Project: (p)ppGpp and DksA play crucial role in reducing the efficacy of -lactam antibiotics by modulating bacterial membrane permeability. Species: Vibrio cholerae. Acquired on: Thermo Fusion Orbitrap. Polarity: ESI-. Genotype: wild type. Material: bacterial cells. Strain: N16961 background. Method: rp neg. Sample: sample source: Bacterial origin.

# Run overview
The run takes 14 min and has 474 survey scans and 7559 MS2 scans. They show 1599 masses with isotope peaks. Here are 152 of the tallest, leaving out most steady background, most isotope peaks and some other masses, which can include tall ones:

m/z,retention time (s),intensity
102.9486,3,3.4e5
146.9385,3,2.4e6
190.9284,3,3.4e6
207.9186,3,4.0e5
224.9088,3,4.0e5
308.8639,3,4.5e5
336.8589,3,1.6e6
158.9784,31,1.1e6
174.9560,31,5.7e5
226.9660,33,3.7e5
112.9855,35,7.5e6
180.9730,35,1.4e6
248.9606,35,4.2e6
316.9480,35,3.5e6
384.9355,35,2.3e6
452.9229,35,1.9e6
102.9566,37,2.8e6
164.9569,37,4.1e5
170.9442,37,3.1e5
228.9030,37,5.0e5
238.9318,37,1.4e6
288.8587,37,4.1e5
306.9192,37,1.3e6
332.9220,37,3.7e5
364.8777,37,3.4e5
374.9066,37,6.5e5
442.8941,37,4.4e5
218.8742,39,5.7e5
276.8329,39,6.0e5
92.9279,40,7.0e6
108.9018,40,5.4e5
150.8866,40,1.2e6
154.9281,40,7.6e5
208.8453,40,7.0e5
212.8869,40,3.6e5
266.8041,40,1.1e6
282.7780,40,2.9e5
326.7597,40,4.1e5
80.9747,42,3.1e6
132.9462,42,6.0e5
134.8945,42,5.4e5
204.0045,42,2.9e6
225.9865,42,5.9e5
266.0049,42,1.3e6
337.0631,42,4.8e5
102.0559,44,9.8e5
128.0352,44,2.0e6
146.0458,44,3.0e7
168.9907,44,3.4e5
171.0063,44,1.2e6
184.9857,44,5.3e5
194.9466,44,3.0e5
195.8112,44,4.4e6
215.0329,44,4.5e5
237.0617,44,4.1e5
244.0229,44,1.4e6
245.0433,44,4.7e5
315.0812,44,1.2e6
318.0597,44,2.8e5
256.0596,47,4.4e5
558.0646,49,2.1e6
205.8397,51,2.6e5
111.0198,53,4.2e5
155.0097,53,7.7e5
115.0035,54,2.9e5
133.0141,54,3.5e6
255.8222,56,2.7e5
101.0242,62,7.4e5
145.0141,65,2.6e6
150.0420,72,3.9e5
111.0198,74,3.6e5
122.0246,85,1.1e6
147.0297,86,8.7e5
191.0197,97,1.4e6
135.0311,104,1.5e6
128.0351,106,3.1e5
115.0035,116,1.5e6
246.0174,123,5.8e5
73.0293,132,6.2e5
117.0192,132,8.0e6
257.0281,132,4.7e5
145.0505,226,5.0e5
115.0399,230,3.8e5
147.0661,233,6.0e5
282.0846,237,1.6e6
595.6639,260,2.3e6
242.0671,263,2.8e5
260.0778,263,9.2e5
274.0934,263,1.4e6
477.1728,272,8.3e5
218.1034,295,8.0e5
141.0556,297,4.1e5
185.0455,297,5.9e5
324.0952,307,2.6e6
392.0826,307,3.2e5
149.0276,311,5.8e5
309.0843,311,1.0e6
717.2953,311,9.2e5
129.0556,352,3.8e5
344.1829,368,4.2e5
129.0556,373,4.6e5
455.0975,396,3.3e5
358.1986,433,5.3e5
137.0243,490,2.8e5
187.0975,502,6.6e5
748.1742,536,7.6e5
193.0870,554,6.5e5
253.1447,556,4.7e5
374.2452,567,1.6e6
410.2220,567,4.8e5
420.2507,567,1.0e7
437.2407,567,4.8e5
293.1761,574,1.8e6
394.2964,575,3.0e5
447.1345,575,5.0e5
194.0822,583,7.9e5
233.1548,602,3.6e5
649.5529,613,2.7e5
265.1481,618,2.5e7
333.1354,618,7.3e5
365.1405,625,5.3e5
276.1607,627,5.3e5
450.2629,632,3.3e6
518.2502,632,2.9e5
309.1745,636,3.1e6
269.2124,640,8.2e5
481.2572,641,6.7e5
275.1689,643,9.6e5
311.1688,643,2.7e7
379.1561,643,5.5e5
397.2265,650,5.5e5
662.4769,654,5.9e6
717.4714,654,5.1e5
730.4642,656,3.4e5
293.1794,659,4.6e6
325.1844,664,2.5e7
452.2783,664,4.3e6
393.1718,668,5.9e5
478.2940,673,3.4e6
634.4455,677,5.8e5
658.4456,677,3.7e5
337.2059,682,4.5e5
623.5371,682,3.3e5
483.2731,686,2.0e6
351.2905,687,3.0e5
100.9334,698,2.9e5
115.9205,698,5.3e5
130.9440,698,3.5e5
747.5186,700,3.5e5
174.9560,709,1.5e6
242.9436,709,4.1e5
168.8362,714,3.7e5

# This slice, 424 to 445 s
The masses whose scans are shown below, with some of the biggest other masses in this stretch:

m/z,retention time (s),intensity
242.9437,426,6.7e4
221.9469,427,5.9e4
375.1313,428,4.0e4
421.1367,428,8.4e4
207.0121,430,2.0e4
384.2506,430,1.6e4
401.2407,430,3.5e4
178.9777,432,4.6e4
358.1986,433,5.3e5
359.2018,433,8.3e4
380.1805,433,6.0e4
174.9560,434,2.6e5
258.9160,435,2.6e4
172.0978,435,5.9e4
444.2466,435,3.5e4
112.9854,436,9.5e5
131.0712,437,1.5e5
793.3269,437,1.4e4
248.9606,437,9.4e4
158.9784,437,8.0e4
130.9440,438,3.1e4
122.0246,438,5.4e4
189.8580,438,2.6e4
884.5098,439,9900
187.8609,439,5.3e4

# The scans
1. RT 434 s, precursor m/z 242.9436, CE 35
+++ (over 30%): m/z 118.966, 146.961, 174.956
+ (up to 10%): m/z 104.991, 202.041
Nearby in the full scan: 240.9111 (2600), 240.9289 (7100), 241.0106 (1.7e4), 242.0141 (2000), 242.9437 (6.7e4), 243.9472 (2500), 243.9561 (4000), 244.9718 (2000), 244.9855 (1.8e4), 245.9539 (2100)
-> Reads as inorganic or metal-containing ion. This scan alone may not settle the call. Estimated probability 0.78.

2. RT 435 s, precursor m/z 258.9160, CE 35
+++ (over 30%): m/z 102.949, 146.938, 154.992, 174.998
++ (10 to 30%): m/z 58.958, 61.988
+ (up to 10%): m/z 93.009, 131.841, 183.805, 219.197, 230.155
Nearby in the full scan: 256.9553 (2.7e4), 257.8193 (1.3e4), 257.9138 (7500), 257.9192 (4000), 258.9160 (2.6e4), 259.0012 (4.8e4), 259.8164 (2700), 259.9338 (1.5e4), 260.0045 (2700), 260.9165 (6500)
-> Reads as inorganic or metal-containing ion. Estimated probability 0.80. The spectrum may be mixed.

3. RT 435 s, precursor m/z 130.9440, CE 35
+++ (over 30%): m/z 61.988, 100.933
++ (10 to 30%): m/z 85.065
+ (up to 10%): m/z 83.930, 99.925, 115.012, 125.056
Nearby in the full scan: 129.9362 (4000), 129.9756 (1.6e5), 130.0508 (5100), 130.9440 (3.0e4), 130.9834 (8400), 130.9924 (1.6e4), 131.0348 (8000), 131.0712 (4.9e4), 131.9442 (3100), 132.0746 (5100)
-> Reads as inorganic or metal-containing ion. Estimated probability 0.80. The spectrum may be mixed.

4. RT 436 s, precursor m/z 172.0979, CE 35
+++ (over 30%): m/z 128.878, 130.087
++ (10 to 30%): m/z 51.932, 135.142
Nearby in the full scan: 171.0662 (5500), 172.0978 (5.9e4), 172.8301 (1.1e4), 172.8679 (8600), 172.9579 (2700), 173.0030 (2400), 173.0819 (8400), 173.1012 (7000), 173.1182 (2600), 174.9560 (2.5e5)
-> Likely formula C8H15NO3 ([M-H]-, ion C8H14NO3-). Estimated probability 0.96. Class: Carboxylic acids and derivatives.
Chance of each structure for C8H15NO3 [M-H]-:
- 6-Acetamidohexanoic acid, CC(=O)NCCCCCC(=O)O 0.34
- N-acetyl-l-leucine, CC(=O)NC(CC(C)C)C(=O)O 0.07
- N-Acetyl-allo-isoleucine, CCC(C)C(NC(C)=O)C(=O)O 0.05
- not listed 0.54
Assigned peaks:
- 130.087: C6H12NO2- loss of C2H2O

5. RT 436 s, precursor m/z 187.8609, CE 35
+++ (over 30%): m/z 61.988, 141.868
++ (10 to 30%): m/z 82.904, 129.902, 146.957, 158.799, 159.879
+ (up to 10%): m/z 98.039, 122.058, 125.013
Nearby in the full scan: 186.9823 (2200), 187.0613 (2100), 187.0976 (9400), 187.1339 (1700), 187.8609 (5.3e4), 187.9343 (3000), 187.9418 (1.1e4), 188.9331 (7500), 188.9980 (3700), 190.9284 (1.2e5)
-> Reads as inorganic or metal-containing ion. Estimated probability 0.80.

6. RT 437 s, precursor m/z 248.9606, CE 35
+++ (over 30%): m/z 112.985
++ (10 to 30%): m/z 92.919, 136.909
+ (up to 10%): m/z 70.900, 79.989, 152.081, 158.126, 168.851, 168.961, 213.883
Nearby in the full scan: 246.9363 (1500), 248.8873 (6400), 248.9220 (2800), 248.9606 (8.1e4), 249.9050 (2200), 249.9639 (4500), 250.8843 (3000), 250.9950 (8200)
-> Reads as inorganic or metal-containing ion. This scan alone may not settle the call. Estimated probability 0.78.

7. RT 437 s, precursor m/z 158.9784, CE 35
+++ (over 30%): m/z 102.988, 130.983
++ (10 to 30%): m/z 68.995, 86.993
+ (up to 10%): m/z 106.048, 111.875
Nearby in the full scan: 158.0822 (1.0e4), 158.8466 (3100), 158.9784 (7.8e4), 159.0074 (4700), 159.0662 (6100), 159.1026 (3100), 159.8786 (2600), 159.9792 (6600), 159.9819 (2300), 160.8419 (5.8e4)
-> Reads as magnesium adduct ion (MgC3H3O6-). Estimated probability 0.86.

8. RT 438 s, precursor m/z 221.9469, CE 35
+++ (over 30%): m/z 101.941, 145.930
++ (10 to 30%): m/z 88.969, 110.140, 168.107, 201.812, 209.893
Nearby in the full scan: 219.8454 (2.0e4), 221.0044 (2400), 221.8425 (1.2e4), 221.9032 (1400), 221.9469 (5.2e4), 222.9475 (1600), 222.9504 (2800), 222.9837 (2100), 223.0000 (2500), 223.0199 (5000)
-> Reads as inorganic or metal-containing ion. Estimated probability 0.80.

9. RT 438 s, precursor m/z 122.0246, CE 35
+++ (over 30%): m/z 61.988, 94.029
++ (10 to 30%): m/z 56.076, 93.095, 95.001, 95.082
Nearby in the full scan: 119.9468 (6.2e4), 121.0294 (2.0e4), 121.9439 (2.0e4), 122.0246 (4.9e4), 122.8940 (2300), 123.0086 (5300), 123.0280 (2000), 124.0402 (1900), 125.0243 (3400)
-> Best ion formula, uncertain: C6H4NO2-. This scan alone may not settle the call. Much of the strong signal is not assigned to this ion.

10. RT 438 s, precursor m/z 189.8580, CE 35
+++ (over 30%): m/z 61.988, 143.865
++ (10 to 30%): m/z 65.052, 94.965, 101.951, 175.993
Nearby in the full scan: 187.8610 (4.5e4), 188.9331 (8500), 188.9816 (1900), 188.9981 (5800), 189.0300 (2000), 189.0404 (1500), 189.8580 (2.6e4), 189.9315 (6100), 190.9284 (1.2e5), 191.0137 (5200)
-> Reads as inorganic or metal-containing ion. This scan alone may not settle the call. Estimated probability 0.78.

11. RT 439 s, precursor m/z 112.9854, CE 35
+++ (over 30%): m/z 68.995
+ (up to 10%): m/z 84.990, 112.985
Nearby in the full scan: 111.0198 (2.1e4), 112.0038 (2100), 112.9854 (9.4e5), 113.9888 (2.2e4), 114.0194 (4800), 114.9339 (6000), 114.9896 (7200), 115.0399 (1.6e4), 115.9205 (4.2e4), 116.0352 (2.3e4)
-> [M-H]- of C2HF3O2, probably Trifluoroacetic acid, O=C(O)C(F)(F)F. Estimated probability 0.81. Class: Carboxylic acids and derivatives.
Chance of each structure for C2HF3O2 [M-H]-:
- Trifluoroacetic acid, O=C(O)C(F)(F)F 0.81
- not listed 0.19
Assigned peaks:
- 112.985: C2F3O2- (precursor)
- 68.995: CF3- loss of CO2

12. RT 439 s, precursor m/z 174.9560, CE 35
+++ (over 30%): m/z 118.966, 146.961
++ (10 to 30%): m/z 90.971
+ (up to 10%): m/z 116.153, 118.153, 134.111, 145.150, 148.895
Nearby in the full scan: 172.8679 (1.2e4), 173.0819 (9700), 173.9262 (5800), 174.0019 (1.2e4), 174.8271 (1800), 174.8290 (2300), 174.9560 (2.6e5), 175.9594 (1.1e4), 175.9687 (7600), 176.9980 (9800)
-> Reads as calcium adduct ion (CaC3H3O6-). Estimated probability 0.89.

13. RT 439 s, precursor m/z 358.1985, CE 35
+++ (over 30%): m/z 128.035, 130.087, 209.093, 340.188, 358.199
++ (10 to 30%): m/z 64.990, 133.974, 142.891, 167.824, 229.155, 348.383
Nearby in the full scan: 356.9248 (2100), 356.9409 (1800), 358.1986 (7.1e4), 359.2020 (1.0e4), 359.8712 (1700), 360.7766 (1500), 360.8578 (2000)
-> Likely formula C16H29N3O6 ([M-H]-, ion C16H28N3O6-). Estimated probability 0.89.
Chance of each structure for C16H29N3O6 [M-H]-:
- CCCC(NC(=O)C(CC(C)C)NC(=O)CCC(N)C(=O)O)C(=O)O 0.17
- Glu-Val-Leu, CC(C)CC(NC(=O)C(NC(=O)C(N)CCC(=O)O)C(C)C)C(=O)O 0.13
- Asp-Ile-Leu, CCC(C)C(NC(=O)C(N)CC(=O)O)C(=O)NC(CC(C)C)C(=O)O 0.11
- CC(C)CC(NC(=O)C(NC(=O)CCC(N)C(=O)O)C(C)C)C(=O)O (in silico) 0.03
- not listed 0.56
Assigned peaks:
- 358.199: C16H28N3O6- (precursor)
- 229.155: C11H21N2O3- loss of C5H7NO3
- 209.093: C10H13N2O3- loss of C6H15NO3
- 130.087: C6H12NO2-
- 128.035: C5H6NO3-

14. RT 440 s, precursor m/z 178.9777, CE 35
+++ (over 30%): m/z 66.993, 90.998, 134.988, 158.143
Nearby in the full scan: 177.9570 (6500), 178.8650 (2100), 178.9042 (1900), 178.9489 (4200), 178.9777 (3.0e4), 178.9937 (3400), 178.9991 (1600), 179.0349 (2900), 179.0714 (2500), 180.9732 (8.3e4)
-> Reads as inorganic or metal-containing ion. This scan alone may not settle the call. Estimated probability 0.78.

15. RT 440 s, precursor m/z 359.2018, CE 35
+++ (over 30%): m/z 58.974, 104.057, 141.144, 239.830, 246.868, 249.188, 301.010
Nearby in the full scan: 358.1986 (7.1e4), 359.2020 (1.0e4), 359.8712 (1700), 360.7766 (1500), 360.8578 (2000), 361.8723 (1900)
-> The ion is C16H28N3O6-. The selected precursor is its M+1 isotope peak.

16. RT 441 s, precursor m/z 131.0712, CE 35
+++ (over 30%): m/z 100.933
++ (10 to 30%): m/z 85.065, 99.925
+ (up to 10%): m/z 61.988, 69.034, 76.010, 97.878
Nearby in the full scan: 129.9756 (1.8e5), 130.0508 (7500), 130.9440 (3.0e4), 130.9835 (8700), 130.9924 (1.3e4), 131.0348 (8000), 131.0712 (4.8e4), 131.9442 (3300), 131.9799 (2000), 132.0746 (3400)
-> Reads as inorganic or metal-containing ion. Estimated probability 0.80. The spectrum may be mixed.

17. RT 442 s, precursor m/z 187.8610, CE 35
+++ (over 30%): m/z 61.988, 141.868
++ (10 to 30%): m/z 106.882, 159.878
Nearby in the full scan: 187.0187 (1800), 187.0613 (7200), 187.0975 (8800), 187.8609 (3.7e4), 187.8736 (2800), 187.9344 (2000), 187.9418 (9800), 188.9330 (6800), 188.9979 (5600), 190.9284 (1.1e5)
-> Reads as inorganic or metal-containing ion. Estimated probability 0.80.

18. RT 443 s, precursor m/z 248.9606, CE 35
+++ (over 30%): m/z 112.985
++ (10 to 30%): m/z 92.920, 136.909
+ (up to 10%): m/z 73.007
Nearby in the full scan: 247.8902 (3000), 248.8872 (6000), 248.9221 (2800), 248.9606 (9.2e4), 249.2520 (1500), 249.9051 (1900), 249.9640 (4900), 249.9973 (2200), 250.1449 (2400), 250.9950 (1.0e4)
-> Reads as inorganic or metal-containing ion. This scan alone may not settle the call. Estimated probability 0.78.

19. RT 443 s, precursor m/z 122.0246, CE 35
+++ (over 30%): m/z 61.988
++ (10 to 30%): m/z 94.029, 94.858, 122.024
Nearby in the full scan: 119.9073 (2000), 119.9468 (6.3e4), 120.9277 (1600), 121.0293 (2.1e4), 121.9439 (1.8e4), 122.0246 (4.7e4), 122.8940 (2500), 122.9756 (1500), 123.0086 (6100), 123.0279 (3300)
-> Best ion formula, uncertain: C6H4NO2-. This scan alone may not settle the call. Much of the strong signal is not assigned to this ion.

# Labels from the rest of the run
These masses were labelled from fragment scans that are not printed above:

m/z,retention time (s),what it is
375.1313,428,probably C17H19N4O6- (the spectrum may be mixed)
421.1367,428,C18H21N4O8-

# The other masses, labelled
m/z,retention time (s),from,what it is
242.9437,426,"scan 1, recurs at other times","probably an inorganic or metal-containing ion (perhaps background, or a peak's tail)"
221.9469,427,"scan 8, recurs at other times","probably an inorganic or metal-containing ion (perhaps background, or a peak's tail)"
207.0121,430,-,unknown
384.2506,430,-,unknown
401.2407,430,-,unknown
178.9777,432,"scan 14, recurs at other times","probably an inorganic or metal-containing ion (perhaps background, or a peak's tail)"
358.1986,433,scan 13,probably C16H29N3O6 [M-H]-
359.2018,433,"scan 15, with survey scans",probably an isotope peak of 358.1986
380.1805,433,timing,probably [M+Na-2H]- of the molecule that gives 358.1986 (C16H29N3O6)
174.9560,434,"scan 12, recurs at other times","probably a calcium adduct ion (perhaps background, or a peak's tail)"
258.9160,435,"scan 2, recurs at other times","probably an inorganic or metal-containing ion (perhaps background, or a peak's tail)"
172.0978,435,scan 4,probably C8H15NO3 [M-H]-
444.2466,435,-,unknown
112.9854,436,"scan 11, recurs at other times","likely Trifluoroacetic acid, C2HF3O2 [M-H]-, usually a lab contaminant (perhaps background, or a peak's tail)"
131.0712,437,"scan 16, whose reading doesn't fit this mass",unknown
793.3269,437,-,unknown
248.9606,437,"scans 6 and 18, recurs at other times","probably an inorganic or metal-containing ion (perhaps background, or a peak's tail)"
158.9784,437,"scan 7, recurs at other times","probably a magnesium adduct ion (perhaps background, or a peak's tail)"
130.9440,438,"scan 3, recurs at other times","probably an inorganic or metal-containing ion (perhaps background, or a peak's tail)"
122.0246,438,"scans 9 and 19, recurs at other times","tentatively C6H4NO2- (the spectrum may be mixed) (perhaps background, or a peak's tail)"
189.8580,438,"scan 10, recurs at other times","probably an inorganic or metal-containing ion (perhaps background, or a peak's tail)"
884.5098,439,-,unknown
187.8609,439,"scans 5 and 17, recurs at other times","probably an inorganic or metal-containing ion (perhaps background, or a peak's tail)"

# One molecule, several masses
- At 433 s, 2 masses probably come from one molecule, C16H29N3O6: 358.1986 [M-H]- and 380.1805 [M+Na-2H]-.